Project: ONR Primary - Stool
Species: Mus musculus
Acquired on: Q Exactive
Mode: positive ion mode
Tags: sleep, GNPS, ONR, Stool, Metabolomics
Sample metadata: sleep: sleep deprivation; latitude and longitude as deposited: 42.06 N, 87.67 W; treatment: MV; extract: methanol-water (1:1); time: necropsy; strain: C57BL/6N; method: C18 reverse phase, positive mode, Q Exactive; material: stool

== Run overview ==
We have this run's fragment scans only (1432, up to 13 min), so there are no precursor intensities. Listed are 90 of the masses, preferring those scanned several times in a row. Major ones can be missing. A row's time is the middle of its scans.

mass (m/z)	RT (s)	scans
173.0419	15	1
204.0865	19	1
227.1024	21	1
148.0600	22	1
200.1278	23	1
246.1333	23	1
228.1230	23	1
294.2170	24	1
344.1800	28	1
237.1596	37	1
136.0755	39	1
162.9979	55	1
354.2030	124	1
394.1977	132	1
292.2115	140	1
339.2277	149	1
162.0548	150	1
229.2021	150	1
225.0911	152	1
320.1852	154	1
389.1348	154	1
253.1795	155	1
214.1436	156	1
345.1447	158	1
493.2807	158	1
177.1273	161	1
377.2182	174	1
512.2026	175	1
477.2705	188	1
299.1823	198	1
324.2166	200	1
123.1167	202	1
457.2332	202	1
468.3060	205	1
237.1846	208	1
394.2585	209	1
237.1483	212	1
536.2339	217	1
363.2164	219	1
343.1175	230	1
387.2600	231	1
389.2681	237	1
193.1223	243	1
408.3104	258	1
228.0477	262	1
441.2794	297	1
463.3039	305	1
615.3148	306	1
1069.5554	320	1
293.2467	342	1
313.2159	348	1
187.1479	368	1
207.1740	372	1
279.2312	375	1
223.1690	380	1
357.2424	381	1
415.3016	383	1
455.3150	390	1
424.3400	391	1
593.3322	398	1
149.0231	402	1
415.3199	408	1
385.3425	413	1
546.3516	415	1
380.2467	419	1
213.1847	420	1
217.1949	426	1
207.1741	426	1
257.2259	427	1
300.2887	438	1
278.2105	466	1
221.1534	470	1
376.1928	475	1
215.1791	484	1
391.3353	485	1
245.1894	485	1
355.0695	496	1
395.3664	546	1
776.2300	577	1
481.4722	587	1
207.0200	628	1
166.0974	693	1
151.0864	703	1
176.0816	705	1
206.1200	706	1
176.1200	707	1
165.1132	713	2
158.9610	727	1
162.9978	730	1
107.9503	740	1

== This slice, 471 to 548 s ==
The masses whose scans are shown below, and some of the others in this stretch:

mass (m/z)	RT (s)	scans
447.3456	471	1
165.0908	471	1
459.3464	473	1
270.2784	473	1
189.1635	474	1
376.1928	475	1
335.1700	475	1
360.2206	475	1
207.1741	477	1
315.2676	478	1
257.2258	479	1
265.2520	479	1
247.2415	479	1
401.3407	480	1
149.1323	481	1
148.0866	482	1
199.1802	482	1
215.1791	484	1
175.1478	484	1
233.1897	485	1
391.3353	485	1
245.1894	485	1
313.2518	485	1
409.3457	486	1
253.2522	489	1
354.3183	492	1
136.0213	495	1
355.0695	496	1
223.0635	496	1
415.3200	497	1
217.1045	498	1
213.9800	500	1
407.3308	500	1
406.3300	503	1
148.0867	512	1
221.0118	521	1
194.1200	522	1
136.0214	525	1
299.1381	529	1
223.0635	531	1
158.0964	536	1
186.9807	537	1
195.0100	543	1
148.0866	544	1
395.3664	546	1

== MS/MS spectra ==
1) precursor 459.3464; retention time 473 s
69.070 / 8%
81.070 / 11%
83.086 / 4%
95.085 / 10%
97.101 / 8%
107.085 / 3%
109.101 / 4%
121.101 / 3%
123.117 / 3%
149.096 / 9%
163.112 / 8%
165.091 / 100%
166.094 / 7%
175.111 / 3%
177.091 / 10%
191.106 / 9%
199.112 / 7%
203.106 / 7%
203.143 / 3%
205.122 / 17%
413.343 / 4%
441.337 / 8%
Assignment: The ion is C29H47O4+. Likely class: Prenol lipids.
Peaks: 69.070 = C5H9+ | 81.070 = C6H9+ | 95.085 = C7H11+ | 97.101 = C7H13+ | 149.096 = C10H13O+ | 163.112 = C11H15O+ | 165.091 = C10H13O2+ | 177.091 = C11H13O2+ | 191.106 = C12H15O2+ | 199.112 = C14H15O+ | 203.106 = C13H15O2+ | 205.122 = C13H17O2+ | 441.337 = C29H45O3+

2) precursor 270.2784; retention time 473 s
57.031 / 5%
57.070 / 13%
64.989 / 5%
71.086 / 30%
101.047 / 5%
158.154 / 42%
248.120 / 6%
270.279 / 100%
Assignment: Ion C17H36NO+, likely [M+H]+ of C17H35NO; structure open.
Possible structures for C17H35NO [M+H]+ (probability): N,N-bis(2-ethylhexyl)formamide, CCCCC(CC)CN(C=O)CC(CC)CCCC (28%) | N,N-dioctylformamide, CCCCCCCCN(C=O)CCCCCCCC (6%) | N-octylnonanamide, CCCCCCCCNC(=O)CCCCCCCC (4%) | something else (62%)
Peaks: 57.070 = C4H9+ | 71.086 = C5H11+ | 158.154 = C9H20NO+ | 270.279 = precursor

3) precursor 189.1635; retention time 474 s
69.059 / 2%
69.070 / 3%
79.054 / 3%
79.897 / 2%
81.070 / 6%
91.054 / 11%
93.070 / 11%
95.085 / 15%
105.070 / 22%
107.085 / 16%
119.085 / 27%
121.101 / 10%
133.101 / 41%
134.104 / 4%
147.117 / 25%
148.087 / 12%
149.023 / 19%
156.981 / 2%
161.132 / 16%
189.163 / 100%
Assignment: The ion is C14H21+.
Peaks: 69.070 = C5H9+ | 79.054 = C6H7+ | 81.070 = C6H9+ | 91.054 = C7H7+ | 93.070 = C7H9+ | 95.085 = C7H11+ | 105.070 = C8H9+ | 107.085 = C8H11+ | 119.085 = C9H11+ | 121.101 = C9H13+ | 133.101 = C10H13+ | 147.117 = C11H15+ | 161.132 = C12H17+ | 189.163 = precursor

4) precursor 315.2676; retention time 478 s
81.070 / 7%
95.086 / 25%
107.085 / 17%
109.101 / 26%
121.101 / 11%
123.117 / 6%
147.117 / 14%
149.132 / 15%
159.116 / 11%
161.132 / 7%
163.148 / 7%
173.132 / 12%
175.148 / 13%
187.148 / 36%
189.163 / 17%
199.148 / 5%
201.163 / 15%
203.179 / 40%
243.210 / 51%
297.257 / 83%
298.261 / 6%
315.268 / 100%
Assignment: The ion is C22H35O+. Likely class: Steroids and steroid derivatives.
Peaks: 81.070 = C6H9+ | 95.086 = C7H11+ | 107.085 = C8H11+ | 109.101 = C8H13+ | 121.101 = C9H13+ | 123.117 = C9H15+ | 147.117 = C11H15+ | 149.132 = C11H17+ | 159.116 = C12H15+ | 161.132 = C12H17+ | 163.148 = C12H19+ | 173.132 = C13H17+ | 175.148 = C13H19+ | 187.148 = C14H19+ | 189.163 = C14H21+ | 199.148 = C15H19+ | 201.163 = C15H21+ | 203.179 = C15H23+ | 243.210 = C18H27+ | 297.257 = C22H33+ | 315.268 = precursor

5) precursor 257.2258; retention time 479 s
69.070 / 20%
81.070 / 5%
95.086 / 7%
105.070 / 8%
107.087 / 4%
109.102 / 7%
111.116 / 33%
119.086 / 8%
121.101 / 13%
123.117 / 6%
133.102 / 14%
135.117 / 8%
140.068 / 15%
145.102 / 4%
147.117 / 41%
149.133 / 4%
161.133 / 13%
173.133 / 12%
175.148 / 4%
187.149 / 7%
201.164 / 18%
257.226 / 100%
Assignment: The ion is C19H29+.
Peaks: 69.070 = C5H9+ | 81.070 = C6H9+ | 95.086 = C7H11+ | 105.070 = C8H9+ | 109.102 = C8H13+ | 111.116 = C8H15+ | 119.086 = C9H11+ | 121.101 = C9H13+ | 123.117 = C9H15+ | 133.102 = C10H13+ | 135.117 = C10H15+ | 145.102 = C11H13+ | 147.117 = C11H15+ | 149.133 = C11H17+ | 173.133 = C13H17+ | 175.148 = C13H19+ | 187.149 = C14H19+ | 201.164 = C15H21+ | 257.226 = precursor

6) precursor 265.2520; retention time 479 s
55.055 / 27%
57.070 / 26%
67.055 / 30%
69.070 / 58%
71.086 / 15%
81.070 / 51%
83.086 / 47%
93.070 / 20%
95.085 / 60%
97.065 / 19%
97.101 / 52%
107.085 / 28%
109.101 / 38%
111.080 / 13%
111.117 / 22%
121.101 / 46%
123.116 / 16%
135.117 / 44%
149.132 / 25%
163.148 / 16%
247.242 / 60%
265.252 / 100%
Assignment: The ion is C18H33O+. Likely class: Fatty Acyls.
Peaks: 55.055 = C4H7+ | 57.070 = C4H9+ | 67.055 = C5H7+ | 69.070 = C5H9+ | 71.086 = C5H11+ | 81.070 = C6H9+ | 83.086 = C6H11+ | 93.070 = C7H9+ | 95.085 = C7H11+ | 97.065 = C6H9O+ | 97.101 = C7H13+ | 107.085 = C8H11+ | 109.101 = C8H13+ | 111.080 = C7H11O+ | 111.117 = C8H15+ | 121.101 = C9H13+ | 123.116 = C9H15+ | 135.117 = C10H15+ | 149.132 = C11H17+ | 163.148 = C12H19+ | 247.242 = C18H31+ | 265.252 = precursor

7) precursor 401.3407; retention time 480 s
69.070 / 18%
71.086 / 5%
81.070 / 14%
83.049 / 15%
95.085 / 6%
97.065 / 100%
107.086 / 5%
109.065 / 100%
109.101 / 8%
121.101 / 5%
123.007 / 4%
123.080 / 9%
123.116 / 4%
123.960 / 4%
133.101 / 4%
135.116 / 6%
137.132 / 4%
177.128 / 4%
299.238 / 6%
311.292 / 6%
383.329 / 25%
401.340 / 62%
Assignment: Ion C27H45O2+, likely [M+H]+ of C27H44O2; structure open. Likely class: Steroids and steroid derivatives.
Possible structures for C27H44O2 [M+H]+ (probability): CC(C)CC(O)CC(C)C1CCC2C3CCC4=CC(=O)CCC4(C)C3CCC12C (18%) | 3-oxocholest-4-en-26-ol, CC(CO)CCCC(C)C1CCC2C3CCC4=CC(=O)CCC4(C)C3CCC12C (16%) | 25-Hydroxycholest-4-en-3-one, CC(CCCC(C)(C)O)C1CCC2C3CCC4=CC(=O)CCC4(C)C3CCC12C (7%) | CC(C)CCC(O)C(C)C1CCC2C3CCC4=CC(=O)CCC4(C)C3CCC12C (5%) | CC(C)C(O)CCC(C)C1CCC2C3CCC4=CC(=O)CCC4(C)C3CCC12C (in silico) (3%) | something else (51%)
Peaks: 69.070 = C5H9+ | 71.086 = C5H11+ | 81.070 = C6H9+ | 83.049 = C5H7O+ | 95.085 = C7H11+ | 97.065 = C6H9O+ | 107.086 = C8H11+ | 109.065 = C7H9O+ | 109.101 = C8H13+ | 121.101 = C9H13+ | 123.080 = C8H11O+ | 135.116 = C10H15+ | 177.128 = C12H17O+ | 299.238 = C21H31O+ | 383.329 = C27H43O+ | 401.340 = precursor

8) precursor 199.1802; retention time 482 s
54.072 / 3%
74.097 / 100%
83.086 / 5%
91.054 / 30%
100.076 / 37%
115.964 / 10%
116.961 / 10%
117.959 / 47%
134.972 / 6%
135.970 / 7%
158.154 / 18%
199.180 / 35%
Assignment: Ion C11H23N2O+, likely [M+H]+ of C11H22N2O; structure open. Likely class: Organic carbonic acids and derivatives.
Possible structures for C11H22N2O [M+H]+ (probability): 3-cyclohexyl-1,1-diethylurea, CCN(CC)C(=O)NC1CCCCC1 (38%) | something else (62%)
Peaks: 74.097 = C4H12N+ | 83.086 = C6H11+ | 91.054 = C7H7+ | 100.076 = C5H10NO+ | 158.154 = C9H20NO+ | 199.180 = precursor

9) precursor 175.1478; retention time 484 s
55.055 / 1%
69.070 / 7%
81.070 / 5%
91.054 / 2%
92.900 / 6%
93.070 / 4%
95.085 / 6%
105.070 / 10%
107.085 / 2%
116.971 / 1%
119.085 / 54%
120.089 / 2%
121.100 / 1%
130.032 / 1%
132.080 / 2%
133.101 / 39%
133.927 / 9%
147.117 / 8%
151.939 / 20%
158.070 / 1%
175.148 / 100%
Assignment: The ion is C13H19+.
Peaks: 69.070 = C5H9+ | 81.070 = C6H9+ | 93.070 = C7H9+ | 95.085 = C7H11+ | 105.070 = C8H9+ | 119.085 = C9H11+ | 133.101 = C10H13+ | 147.117 = C11H15+ | 175.148 = precursor

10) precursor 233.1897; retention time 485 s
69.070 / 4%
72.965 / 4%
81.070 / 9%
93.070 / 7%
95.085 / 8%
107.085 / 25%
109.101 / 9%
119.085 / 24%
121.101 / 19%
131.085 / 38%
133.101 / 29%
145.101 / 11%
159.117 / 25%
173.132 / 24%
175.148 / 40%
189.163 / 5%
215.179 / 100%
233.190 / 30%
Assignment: The ion is C16H25O+.
Peaks: 69.070 = C5H9+ | 81.070 = C6H9+ | 93.070 = C7H9+ | 95.085 = C7H11+ | 107.085 = C8H11+ | 109.101 = C8H13+ | 119.085 = C9H11+ | 121.101 = C9H13+ | 131.085 = C10H11+ | 133.101 = C10H13+ | 145.101 = C11H13+ | 159.117 = C12H15+ | 173.132 = C13H17+ | 175.148 = C13H19+ | 189.163 = C14H21+ | 215.179 = C16H23+ | 233.190 = precursor

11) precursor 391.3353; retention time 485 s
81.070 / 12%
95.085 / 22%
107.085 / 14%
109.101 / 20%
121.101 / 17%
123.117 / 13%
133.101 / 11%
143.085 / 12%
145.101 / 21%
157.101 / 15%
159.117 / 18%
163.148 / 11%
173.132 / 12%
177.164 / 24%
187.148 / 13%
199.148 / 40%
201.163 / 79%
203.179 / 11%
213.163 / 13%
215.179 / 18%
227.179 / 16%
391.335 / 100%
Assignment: The ion is C29H43+. This ion alone may not settle the call.
Peaks: 81.070 = C6H9+ | 95.085 = C7H11+ | 107.085 = C8H11+ | 109.101 = C8H13+ | 121.101 = C9H13+ | 123.117 = C9H15+ | 133.101 = C10H13+ | 143.085 = C11H11+ | 145.101 = C11H13+ | 157.101 = C12H13+ | 159.117 = C12H15+ | 163.148 = C12H19+ | 173.132 = C13H17+ | 177.164 = C13H21+ | 187.148 = C14H19+ | 199.148 = C15H19+ | 201.163 = C15H21+ | 203.179 = C15H23+ | 213.163 = C16H21+ | 215.179 = C16H23+ | 227.179 = C17H23+ | 391.335 = precursor

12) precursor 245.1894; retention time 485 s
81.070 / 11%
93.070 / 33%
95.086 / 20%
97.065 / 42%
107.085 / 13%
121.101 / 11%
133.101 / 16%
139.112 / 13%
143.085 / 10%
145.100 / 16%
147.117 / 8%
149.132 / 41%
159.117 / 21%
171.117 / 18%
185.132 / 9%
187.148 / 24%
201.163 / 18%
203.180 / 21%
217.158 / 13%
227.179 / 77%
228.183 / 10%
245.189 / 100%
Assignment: The ion is C17H25O+.
Peaks: 81.070 = C6H9+ | 93.070 = C7H9+ | 95.086 = C7H11+ | 97.065 = C6H9O+ | 107.085 = C8H11+ | 121.101 = C9H13+ | 133.101 = C10H13+ | 139.112 = C9H15O+ | 143.085 = C11H11+ | 145.100 = C11H13+ | 147.117 = C11H15+ | 149.132 = C11H17+ | 159.117 = C12H15+ | 171.117 = C13H15+ | 185.132 = C14H17+ | 187.148 = C14H19+ | 201.163 = C15H21+ | 203.180 = C15H23+ | 217.158 = C15H21O+ | 227.179 = C17H23+ | 245.189 = precursor

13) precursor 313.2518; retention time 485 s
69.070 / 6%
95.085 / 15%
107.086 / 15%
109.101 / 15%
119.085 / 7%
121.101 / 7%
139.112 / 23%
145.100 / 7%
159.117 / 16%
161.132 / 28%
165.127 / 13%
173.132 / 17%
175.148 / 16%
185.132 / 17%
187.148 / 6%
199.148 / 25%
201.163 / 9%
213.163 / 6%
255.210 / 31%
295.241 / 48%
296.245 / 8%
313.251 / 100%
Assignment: The ion is C22H33O+.
Possible structures (probability): CC(C=O)C1CCC2C3=CC=C4CCCCC4(C)C3CCC21C as [M+H]+ (11%) | CC(C=O)C1CCC2C3CC=C4CC(O)CCC4(C)C3CCC12C as [M+H-H2O]+ (8%) | CC(=O)C1CCC2C3=CC=C4CC(C)CCC4(C)C3CCC12C as [M+H]+ (4%) | CC(=O)C1C(C)CC2C3CCC4CC=CCC4(C)C3=CCC21C as [M+H]+ (4%) | something else (73%)
Peaks: 69.070 = C5H9+ | 95.085 = C7H11+ | 107.086 = C8H11+ | 109.101 = C8H13+ | 119.085 = C9H11+ | 121.101 = C9H13+ | 139.112 = C9H15O+ | 145.100 = C11H13+ | 159.117 = C12H15+ | 161.132 = C12H17+ | 165.127 = C11H17O+ | 173.132 = C13H17+ | 175.148 = C13H19+ | 185.132 = C14H17+ | 187.148 = C14H19+ | 199.148 = C15H19+ | 201.163 = C15H21+ | 213.163 = C16H21+ | 255.210 = C19H27+ | 295.241 = C22H31+ | 313.251 = precursor

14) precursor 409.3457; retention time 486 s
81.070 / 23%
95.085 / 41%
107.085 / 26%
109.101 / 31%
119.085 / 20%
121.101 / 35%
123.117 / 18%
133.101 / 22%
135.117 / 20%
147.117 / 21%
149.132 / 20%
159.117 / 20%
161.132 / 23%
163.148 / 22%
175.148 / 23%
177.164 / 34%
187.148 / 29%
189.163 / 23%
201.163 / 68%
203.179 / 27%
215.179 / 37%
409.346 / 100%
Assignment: The ion is C29H45O+.
Peaks: 81.070 = C6H9+ | 95.085 = C7H11+ | 107.085 = C8H11+ | 109.101 = C8H13+ | 119.085 = C9H11+ | 121.101 = C9H13+ | 123.117 = C9H15+ | 133.101 = C10H13+ | 135.117 = C10H15+ | 147.117 = C11H15+ | 149.132 = C11H17+ | 159.117 = C12H15+ | 161.132 = C12H17+ | 163.148 = C12H19+ | 175.148 = C13H19+ | 177.164 = C13H21+ | 187.148 = C14H19+ | 189.163 = C14H21+ | 201.163 = C15H21+ | 203.179 = C15H23+ | 215.179 = C16H23+ | 409.346 = precursor

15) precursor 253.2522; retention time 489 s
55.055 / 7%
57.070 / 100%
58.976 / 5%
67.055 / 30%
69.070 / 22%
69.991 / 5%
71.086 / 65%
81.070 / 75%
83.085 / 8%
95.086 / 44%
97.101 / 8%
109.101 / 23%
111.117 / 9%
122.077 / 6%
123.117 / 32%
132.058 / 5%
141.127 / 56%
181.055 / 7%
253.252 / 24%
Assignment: The ion is C17H33O+. Likely class: Fatty Acyls.
Peaks: 55.055 = C4H7+ | 57.070 = C4H9+ | 67.055 = C5H7+ | 69.070 = C5H9+ | 71.086 = C5H11+ | 81.070 = C6H9+ | 83.085 = C6H11+ | 95.086 = C7H11+ | 97.101 = C7H13+ | 109.101 = C8H13+ | 111.117 = C8H15+ | 123.117 = C9H15+ | 141.127 = C9H17O+ | 253.252 = precursor

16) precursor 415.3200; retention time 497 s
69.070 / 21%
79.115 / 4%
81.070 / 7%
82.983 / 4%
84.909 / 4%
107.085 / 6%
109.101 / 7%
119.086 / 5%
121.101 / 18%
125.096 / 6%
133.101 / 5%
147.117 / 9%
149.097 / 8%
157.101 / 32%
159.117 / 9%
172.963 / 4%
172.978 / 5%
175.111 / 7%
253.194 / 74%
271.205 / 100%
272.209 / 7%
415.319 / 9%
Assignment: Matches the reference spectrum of diosgenin. Formula C27H42O3, ion [M+H]+, structure CC1CCC2(OC1)OC1CC3C4CC=C5CC(O)CCC5(C)C4CCC3(C)C1C2C. Class: Prenol lipids.
Peaks: 69.070 = C5H9+ | 107.085 = C8H11+ | 109.101 = C8H13+ | 121.101 = C9H13+ | 133.101 = C10H13+ | 147.117 = C11H15+ | 157.101 = C12H13+ | 159.117 = C12H15+ | 175.111 = C12H15O+ | 253.194 = C19H25+ | 271.205 = C19H27O+ | 415.319 = precursor

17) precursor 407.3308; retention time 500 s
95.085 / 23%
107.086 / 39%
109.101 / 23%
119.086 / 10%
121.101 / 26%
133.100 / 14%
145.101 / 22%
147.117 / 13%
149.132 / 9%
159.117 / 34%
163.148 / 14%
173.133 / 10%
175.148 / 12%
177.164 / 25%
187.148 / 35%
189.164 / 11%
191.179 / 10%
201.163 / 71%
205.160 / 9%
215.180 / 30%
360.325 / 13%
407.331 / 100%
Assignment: The ion is C29H43O+.
Peaks: 95.085 = C7H11+ | 107.086 = C8H11+ | 109.101 = C8H13+ | 119.086 = C9H11+ | 121.101 = C9H13+ | 133.100 = C10H13+ | 145.101 = C11H13+ | 147.117 = C11H15+ | 149.132 = C11H17+ | 159.117 = C12H15+ | 163.148 = C12H19+ | 173.133 = C13H17+ | 175.148 = C13H19+ | 177.164 = C13H21+ | 187.148 = C14H19+ | 189.164 = C14H21+ | 191.179 = C14H23+ | 201.163 = C15H21+ | 215.180 = C16H23+ | 407.331 = precursor

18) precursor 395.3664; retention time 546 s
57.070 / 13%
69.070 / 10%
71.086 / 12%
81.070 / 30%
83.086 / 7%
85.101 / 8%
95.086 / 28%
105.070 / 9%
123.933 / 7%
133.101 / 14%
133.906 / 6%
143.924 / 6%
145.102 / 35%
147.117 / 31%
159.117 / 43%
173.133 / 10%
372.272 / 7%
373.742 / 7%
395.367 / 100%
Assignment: The ion is C29H47+. Likely class: Steroids and steroid derivatives.
Peaks: 57.070 = C4H9+ | 69.070 = C5H9+ | 71.086 = C5H11+ | 81.070 = C6H9+ | 83.086 = C6H11+ | 85.101 = C6H13+ | 95.086 = C7H11+ | 105.070 = C8H9+ | 133.101 = C10H13+ | 145.102 = C11H13+ | 147.117 = C11H15+ | 159.117 = C12H15+ | 173.133 = C13H17+ | 395.367 = precursor

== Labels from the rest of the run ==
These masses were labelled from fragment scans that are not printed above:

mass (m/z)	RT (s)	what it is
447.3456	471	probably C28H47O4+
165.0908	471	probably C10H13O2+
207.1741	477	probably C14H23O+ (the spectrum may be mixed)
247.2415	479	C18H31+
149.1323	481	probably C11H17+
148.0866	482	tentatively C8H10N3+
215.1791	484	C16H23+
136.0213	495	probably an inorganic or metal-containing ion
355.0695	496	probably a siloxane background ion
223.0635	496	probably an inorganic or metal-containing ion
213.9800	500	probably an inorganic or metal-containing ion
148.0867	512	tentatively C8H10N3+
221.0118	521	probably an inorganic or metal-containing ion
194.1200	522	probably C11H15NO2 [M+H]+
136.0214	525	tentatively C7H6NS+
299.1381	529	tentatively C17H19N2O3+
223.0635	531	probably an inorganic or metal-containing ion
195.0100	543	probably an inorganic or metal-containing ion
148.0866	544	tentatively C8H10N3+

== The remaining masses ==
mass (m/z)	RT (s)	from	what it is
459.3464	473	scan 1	C29H47O4+
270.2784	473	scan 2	probably C17H35NO [M+H]+
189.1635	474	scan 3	C14H21+
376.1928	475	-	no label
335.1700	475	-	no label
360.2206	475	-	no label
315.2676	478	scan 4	C22H35O+
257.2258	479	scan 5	C19H29+
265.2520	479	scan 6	C18H33O+
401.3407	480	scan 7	probably C27H44O2 [M+H]+
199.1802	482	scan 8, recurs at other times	probably C11H22N2O [M+H]+ (perhaps background, or a peak's tail)
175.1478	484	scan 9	C13H19+
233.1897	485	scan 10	C16H25O+
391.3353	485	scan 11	probably C29H43+
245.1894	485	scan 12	C17H25O+
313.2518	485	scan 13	C22H33O+
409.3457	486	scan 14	C29H45O+
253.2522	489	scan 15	C17H33O+
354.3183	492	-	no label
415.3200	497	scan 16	putatively diosgenin, C27H42O3 [M+H]+
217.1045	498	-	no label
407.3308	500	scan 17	C29H43O+
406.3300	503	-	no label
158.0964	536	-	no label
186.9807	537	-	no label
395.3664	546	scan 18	C29H47+